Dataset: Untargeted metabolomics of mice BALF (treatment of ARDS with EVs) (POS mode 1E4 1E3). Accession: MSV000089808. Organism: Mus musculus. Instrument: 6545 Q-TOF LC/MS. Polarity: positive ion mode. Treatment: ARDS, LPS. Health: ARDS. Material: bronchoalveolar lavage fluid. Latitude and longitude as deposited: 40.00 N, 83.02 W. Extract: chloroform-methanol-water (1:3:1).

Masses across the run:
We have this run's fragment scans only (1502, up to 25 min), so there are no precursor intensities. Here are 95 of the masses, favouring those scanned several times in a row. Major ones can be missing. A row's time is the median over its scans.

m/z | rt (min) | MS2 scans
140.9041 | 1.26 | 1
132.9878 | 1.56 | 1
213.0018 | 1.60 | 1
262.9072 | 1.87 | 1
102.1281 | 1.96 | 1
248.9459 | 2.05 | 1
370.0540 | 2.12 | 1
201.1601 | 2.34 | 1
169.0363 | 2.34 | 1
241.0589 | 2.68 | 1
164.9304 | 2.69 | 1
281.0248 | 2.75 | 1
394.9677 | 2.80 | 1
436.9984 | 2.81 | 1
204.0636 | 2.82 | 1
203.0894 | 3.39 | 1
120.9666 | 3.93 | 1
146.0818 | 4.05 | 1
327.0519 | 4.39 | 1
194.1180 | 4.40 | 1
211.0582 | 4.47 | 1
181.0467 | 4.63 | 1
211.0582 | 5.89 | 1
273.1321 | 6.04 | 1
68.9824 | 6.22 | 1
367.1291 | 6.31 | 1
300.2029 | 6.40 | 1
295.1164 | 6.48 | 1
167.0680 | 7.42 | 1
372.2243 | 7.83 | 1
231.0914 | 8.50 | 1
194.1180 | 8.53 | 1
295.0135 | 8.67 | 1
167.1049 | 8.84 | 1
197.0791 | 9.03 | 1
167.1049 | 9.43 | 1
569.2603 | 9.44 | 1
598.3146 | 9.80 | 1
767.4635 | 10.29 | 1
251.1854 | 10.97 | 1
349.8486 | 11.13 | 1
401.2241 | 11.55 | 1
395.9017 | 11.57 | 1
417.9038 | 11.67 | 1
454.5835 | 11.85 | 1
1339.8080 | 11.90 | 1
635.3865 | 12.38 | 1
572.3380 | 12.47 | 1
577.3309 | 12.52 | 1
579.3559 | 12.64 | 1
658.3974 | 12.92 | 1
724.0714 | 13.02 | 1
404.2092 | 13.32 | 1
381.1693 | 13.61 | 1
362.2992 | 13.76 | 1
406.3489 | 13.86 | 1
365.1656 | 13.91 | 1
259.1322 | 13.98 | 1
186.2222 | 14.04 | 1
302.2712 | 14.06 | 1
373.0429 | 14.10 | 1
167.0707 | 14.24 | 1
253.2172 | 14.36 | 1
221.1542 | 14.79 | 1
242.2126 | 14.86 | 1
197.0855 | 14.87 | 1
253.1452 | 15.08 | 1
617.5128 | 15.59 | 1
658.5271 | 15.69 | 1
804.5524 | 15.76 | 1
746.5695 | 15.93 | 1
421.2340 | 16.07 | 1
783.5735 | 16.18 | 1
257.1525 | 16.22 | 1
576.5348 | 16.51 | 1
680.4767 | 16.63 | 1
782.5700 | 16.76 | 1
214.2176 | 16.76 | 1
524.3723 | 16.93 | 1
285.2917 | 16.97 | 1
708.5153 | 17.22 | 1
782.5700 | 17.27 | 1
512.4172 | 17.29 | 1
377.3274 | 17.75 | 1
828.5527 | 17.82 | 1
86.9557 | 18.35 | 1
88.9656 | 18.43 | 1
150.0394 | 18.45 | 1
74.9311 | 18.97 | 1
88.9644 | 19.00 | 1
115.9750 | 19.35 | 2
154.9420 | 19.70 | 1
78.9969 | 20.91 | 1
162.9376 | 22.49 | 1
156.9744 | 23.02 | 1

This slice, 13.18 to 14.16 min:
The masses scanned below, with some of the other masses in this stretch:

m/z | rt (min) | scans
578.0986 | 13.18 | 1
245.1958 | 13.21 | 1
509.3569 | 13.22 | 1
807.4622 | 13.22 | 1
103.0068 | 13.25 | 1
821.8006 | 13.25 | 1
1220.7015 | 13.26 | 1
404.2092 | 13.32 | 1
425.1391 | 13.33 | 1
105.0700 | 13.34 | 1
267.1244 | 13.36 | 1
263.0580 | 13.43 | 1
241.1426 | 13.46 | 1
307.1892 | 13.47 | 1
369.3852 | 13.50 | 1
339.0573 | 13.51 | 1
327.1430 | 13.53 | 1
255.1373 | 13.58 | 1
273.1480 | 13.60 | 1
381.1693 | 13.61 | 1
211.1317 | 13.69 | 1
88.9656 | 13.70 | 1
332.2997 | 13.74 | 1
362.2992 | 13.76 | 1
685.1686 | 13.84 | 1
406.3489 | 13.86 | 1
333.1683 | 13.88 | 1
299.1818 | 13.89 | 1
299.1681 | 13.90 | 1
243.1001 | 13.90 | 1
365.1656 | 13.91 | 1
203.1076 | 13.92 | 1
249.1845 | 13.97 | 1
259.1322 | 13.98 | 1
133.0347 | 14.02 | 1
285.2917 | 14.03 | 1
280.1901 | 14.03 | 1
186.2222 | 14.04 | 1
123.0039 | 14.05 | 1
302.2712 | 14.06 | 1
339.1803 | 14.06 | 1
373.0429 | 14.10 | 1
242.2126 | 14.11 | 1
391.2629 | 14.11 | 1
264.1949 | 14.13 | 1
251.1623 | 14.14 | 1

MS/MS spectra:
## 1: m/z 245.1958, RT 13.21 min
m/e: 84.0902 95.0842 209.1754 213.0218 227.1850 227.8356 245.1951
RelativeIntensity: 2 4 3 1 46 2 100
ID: Losses from the precursor: H2O to 227.1850. Ranked ion formulas (unconfirmed): C11H25N4O2+ 0.40. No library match.

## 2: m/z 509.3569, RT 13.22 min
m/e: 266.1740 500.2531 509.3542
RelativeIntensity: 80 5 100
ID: Likely formula C13H25NO3 ([2M+Na]+, ion C26H50N2NaO6+). Another ion of the same compound would help confirm this.

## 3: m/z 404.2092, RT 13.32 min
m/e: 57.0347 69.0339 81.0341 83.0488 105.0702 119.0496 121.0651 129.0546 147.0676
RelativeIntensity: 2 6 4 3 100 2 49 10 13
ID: Peaks explained: 129.0546 C6H9O3+, 121.0651 C8H9O+, 105.0702 C8H9+, 69.0339 C4H5O+. Likely formula C22H26O6 ([M+NH4]+, ion C22H30NO6+).
Ranked candidates for C22H26O6 [M+NH4]+:
- Cc1ccc(C2OC3COC(c4ccc(C)cc4)OC3C(C(O)CO)O2)cc1: 31%
- Cc1ccc(C2OCC(C(O)C(O)C3COC(c4ccc(C)cc4)O3)O2)cc1: 9%
- Cc1ccccc1C1OC2COC(c3ccccc3C)OC2C(C(O)CO)O1: 4%
- Cc1ccc(C2OCC(C3OC(c4ccc(C)cc4)OC3C(O)CO)O2)cc1: 3%
- not listed: 53%

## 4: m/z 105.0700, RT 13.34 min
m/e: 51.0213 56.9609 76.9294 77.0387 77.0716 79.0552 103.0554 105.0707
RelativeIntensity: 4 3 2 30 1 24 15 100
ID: Fragment formulas: 79.0552 C6H7+, 77.0387 C6H5+. Composition C8H9+; not identified further.

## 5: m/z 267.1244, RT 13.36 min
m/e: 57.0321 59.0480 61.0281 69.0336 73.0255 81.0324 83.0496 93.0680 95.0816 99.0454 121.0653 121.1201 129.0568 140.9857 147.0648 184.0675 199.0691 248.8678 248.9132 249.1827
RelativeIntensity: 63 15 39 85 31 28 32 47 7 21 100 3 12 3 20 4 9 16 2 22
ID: Assigned product ions: 121.0653 C8H9O+, 83.0496 C5H7O+, 69.0336 C4H5O+, 61.0281 C2H5O2+. Composition C14H19O5+; not identified further.
Ranked candidates for C14H20O6 [M+H-H2O]+:
- Cc1ccc(C2OC(CO)C(O)C(C(O)CO)O2)cc1: 6%
- Cc1ccc(C2OCC(O)C(C(O)C(O)CO)O2)cc1: 6%
- not listed: 88%

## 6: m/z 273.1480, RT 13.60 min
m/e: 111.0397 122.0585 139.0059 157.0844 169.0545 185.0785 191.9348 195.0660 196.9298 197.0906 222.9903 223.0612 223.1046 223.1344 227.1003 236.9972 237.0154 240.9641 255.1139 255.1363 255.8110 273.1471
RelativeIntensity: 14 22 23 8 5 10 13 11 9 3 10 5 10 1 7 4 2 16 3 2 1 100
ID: Losses from the precursor: H2O to 255.1363. Best ion formula, uncertain: C15H22NaO3+. Another ion of the same compound would help confirm this.

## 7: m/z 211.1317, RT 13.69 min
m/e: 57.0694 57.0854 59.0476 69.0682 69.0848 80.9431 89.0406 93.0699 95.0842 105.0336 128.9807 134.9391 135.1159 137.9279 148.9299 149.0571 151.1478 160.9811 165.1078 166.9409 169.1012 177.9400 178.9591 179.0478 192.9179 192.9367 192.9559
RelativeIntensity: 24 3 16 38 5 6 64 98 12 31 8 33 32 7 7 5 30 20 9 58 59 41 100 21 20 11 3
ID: No confident formula. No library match.

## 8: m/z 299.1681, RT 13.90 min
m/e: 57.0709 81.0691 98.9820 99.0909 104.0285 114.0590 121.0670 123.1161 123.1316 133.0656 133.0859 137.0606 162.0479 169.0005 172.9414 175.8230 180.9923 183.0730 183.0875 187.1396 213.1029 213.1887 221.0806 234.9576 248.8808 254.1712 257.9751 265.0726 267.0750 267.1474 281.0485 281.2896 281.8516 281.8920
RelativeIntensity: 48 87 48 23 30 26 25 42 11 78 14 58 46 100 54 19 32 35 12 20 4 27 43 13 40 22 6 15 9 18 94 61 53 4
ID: No confident formula. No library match.

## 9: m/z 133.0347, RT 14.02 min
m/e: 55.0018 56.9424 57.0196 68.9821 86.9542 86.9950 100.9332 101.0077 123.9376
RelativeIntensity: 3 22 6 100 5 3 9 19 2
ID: Reads as magnesium adduct ion (MgC3H9O4+).

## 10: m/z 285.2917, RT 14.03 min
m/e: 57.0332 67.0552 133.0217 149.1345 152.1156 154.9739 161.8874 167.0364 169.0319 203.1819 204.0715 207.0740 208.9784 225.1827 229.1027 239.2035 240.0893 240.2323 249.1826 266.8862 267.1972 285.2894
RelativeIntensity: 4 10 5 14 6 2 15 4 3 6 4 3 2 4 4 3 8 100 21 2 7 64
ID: Losses from the precursor: C2H7N to 240.2323. Likely formula C17H36N2O ([M+H]+, ion C17H37N2O+). A better scan would help confirm this.
Ranked candidates for C17H36N2O [M+H]+:
- N-[3-(Dimethylamino)propyl]dodecanamide, CCCCCCCCCCCC(=O)NCCCN(C)C: 8%
- N-[2-(dimethylamino)ethyl]tridecanamide, CCCCCCCCCCCCC(=O)NCCN(C)C: 4%
- not listed: 88%

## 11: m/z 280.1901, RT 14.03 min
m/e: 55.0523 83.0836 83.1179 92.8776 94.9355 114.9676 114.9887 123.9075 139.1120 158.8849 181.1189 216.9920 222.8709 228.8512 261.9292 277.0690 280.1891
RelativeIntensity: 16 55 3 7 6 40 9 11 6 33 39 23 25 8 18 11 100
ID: Composition C14H27NNaO3+; not identified further. Another ion of the same compound would help confirm this. Much of the strong signal is not assigned to this ion.

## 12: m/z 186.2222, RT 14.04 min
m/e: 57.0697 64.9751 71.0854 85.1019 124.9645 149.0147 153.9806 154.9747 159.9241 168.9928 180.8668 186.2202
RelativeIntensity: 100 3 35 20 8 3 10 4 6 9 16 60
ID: Best ion formula, uncertain: C12H28N+. Possibly formed in the source.

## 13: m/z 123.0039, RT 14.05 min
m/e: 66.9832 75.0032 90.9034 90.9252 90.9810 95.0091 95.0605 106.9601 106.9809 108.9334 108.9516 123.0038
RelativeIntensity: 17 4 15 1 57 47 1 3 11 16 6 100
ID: Reads as inorganic or metal-containing ion.

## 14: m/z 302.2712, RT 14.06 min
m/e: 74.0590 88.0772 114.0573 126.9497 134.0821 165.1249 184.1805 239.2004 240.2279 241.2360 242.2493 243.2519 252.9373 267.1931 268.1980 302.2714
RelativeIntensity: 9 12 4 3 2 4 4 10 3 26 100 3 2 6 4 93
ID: Losses from the precursor: C2H4O2 to 242.2493. Ranked ion formulas (unconfirmed): C17H36NO3+ 0.38. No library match.

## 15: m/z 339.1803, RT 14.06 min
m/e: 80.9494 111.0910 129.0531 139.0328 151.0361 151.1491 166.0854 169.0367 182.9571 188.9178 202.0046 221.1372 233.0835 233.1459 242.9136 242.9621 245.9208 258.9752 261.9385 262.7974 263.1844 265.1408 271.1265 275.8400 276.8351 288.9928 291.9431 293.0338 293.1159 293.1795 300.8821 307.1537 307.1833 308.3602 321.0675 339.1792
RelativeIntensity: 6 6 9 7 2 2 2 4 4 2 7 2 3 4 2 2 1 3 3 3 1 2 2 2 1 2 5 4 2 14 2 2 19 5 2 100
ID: Losses from the precursor: CH4O to 307.1537. No confident formula. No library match.

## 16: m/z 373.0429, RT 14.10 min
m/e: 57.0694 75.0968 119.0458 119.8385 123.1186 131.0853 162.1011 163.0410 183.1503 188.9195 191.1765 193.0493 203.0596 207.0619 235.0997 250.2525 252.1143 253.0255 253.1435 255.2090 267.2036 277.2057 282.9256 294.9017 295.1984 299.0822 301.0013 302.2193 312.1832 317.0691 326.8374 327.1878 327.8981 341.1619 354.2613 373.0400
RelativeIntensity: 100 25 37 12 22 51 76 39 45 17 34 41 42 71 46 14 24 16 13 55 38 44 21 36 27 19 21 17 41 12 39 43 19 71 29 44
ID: No confident formula. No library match.

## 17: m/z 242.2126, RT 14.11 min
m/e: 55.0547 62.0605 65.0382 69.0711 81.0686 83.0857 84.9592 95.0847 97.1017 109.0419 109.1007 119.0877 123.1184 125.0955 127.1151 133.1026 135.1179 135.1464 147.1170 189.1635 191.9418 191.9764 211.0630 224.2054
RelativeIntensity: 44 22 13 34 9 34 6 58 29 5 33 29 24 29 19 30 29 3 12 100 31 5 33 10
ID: Assigned ions: 189.1635 C14H21+, 95.0847 C7H11+, 55.0547 C4H7+. Likely formula C14H27NO2 ([M+H]+, ion C14H28NO2+).
Ranked candidates for C14H27NO2 [M+H]+:
- 14-aminotetradec-9-enoic acid, NCCCCC=CCCCCCCCC(=O)O: 31%
- not listed: 69%

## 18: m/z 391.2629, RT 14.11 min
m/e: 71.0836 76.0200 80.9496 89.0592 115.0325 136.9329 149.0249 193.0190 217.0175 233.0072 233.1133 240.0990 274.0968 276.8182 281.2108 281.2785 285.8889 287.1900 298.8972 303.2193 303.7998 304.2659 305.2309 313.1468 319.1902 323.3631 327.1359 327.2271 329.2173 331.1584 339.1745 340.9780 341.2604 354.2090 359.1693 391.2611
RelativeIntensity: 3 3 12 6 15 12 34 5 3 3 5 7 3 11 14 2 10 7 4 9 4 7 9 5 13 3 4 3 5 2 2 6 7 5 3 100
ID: Best ion formula, uncertain: C25H36NaO2+. Another ion of the same compound would help confirm this.

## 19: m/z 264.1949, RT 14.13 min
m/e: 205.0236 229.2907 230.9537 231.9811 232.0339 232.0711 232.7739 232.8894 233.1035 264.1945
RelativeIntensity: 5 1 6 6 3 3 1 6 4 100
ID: Elutes with scan 17, and together they fit one molecule, C14H27NO2, as [M+H]+ there and [M+Na]+ here. So this ion is probably C14H27NNaO2+.

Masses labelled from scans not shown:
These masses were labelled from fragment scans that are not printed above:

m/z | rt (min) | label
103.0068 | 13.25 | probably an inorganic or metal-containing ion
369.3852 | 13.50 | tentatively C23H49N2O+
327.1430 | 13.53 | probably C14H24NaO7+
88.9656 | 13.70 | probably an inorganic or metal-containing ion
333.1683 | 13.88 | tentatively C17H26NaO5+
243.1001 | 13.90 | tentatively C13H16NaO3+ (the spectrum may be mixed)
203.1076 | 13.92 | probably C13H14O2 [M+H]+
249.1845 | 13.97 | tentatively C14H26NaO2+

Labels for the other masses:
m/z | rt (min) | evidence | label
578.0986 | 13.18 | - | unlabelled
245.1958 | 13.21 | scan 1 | unlabelled
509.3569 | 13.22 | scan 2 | probably C13H25NO3 [2M+Na]+
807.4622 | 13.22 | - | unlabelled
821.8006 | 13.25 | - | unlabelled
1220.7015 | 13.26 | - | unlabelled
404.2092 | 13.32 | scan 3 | probably C22H26O6 [M+NH4]+
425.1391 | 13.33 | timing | probably [M+K]+ of the molecule that gives 404.2092 (C22H26O6)
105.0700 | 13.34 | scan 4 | C8H9+
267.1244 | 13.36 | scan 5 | C14H19O5+
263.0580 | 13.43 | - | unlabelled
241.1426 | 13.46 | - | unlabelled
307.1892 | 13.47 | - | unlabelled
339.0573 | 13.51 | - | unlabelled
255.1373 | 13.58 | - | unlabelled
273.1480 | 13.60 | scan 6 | tentatively C15H22NaO3+
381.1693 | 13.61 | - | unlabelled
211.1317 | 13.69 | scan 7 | unlabelled
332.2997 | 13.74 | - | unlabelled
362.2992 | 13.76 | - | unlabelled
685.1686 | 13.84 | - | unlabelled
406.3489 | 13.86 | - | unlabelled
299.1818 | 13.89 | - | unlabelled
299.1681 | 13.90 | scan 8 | unlabelled
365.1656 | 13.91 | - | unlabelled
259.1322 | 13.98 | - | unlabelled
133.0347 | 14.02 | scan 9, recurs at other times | probably a magnesium adduct ion (perhaps background, or a peak's tail)
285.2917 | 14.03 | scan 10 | probably C17H36N2O [M+H]+
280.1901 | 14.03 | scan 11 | probably C14H27NNaO3+ (the spectrum may be mixed)
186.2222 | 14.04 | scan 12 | tentatively C12H28N+
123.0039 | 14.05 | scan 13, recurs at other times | probably an inorganic or metal-containing ion (perhaps background, or a peak's tail)
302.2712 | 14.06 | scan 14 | unlabelled
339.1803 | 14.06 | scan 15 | unlabelled
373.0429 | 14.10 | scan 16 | unlabelled
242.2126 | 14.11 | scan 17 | probably C14H27NO2 [M+H]+
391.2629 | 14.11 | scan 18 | tentatively C25H36NaO2+
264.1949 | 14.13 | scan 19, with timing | probably [M+Na]+ of the molecule that gives 242.2126 (C14H27NO2)
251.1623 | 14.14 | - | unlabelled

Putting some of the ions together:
- At 13.32 min, 2 masses probably come from one molecule, C22H26O6: 404.2092 [M+NH4]+ and 425.1391 [M+K]+.
- At 14.11 min, 2 masses probably come from one molecule, C14H27NO2: 242.2126 [M+H]+ and 264.1949 [M+Na]+.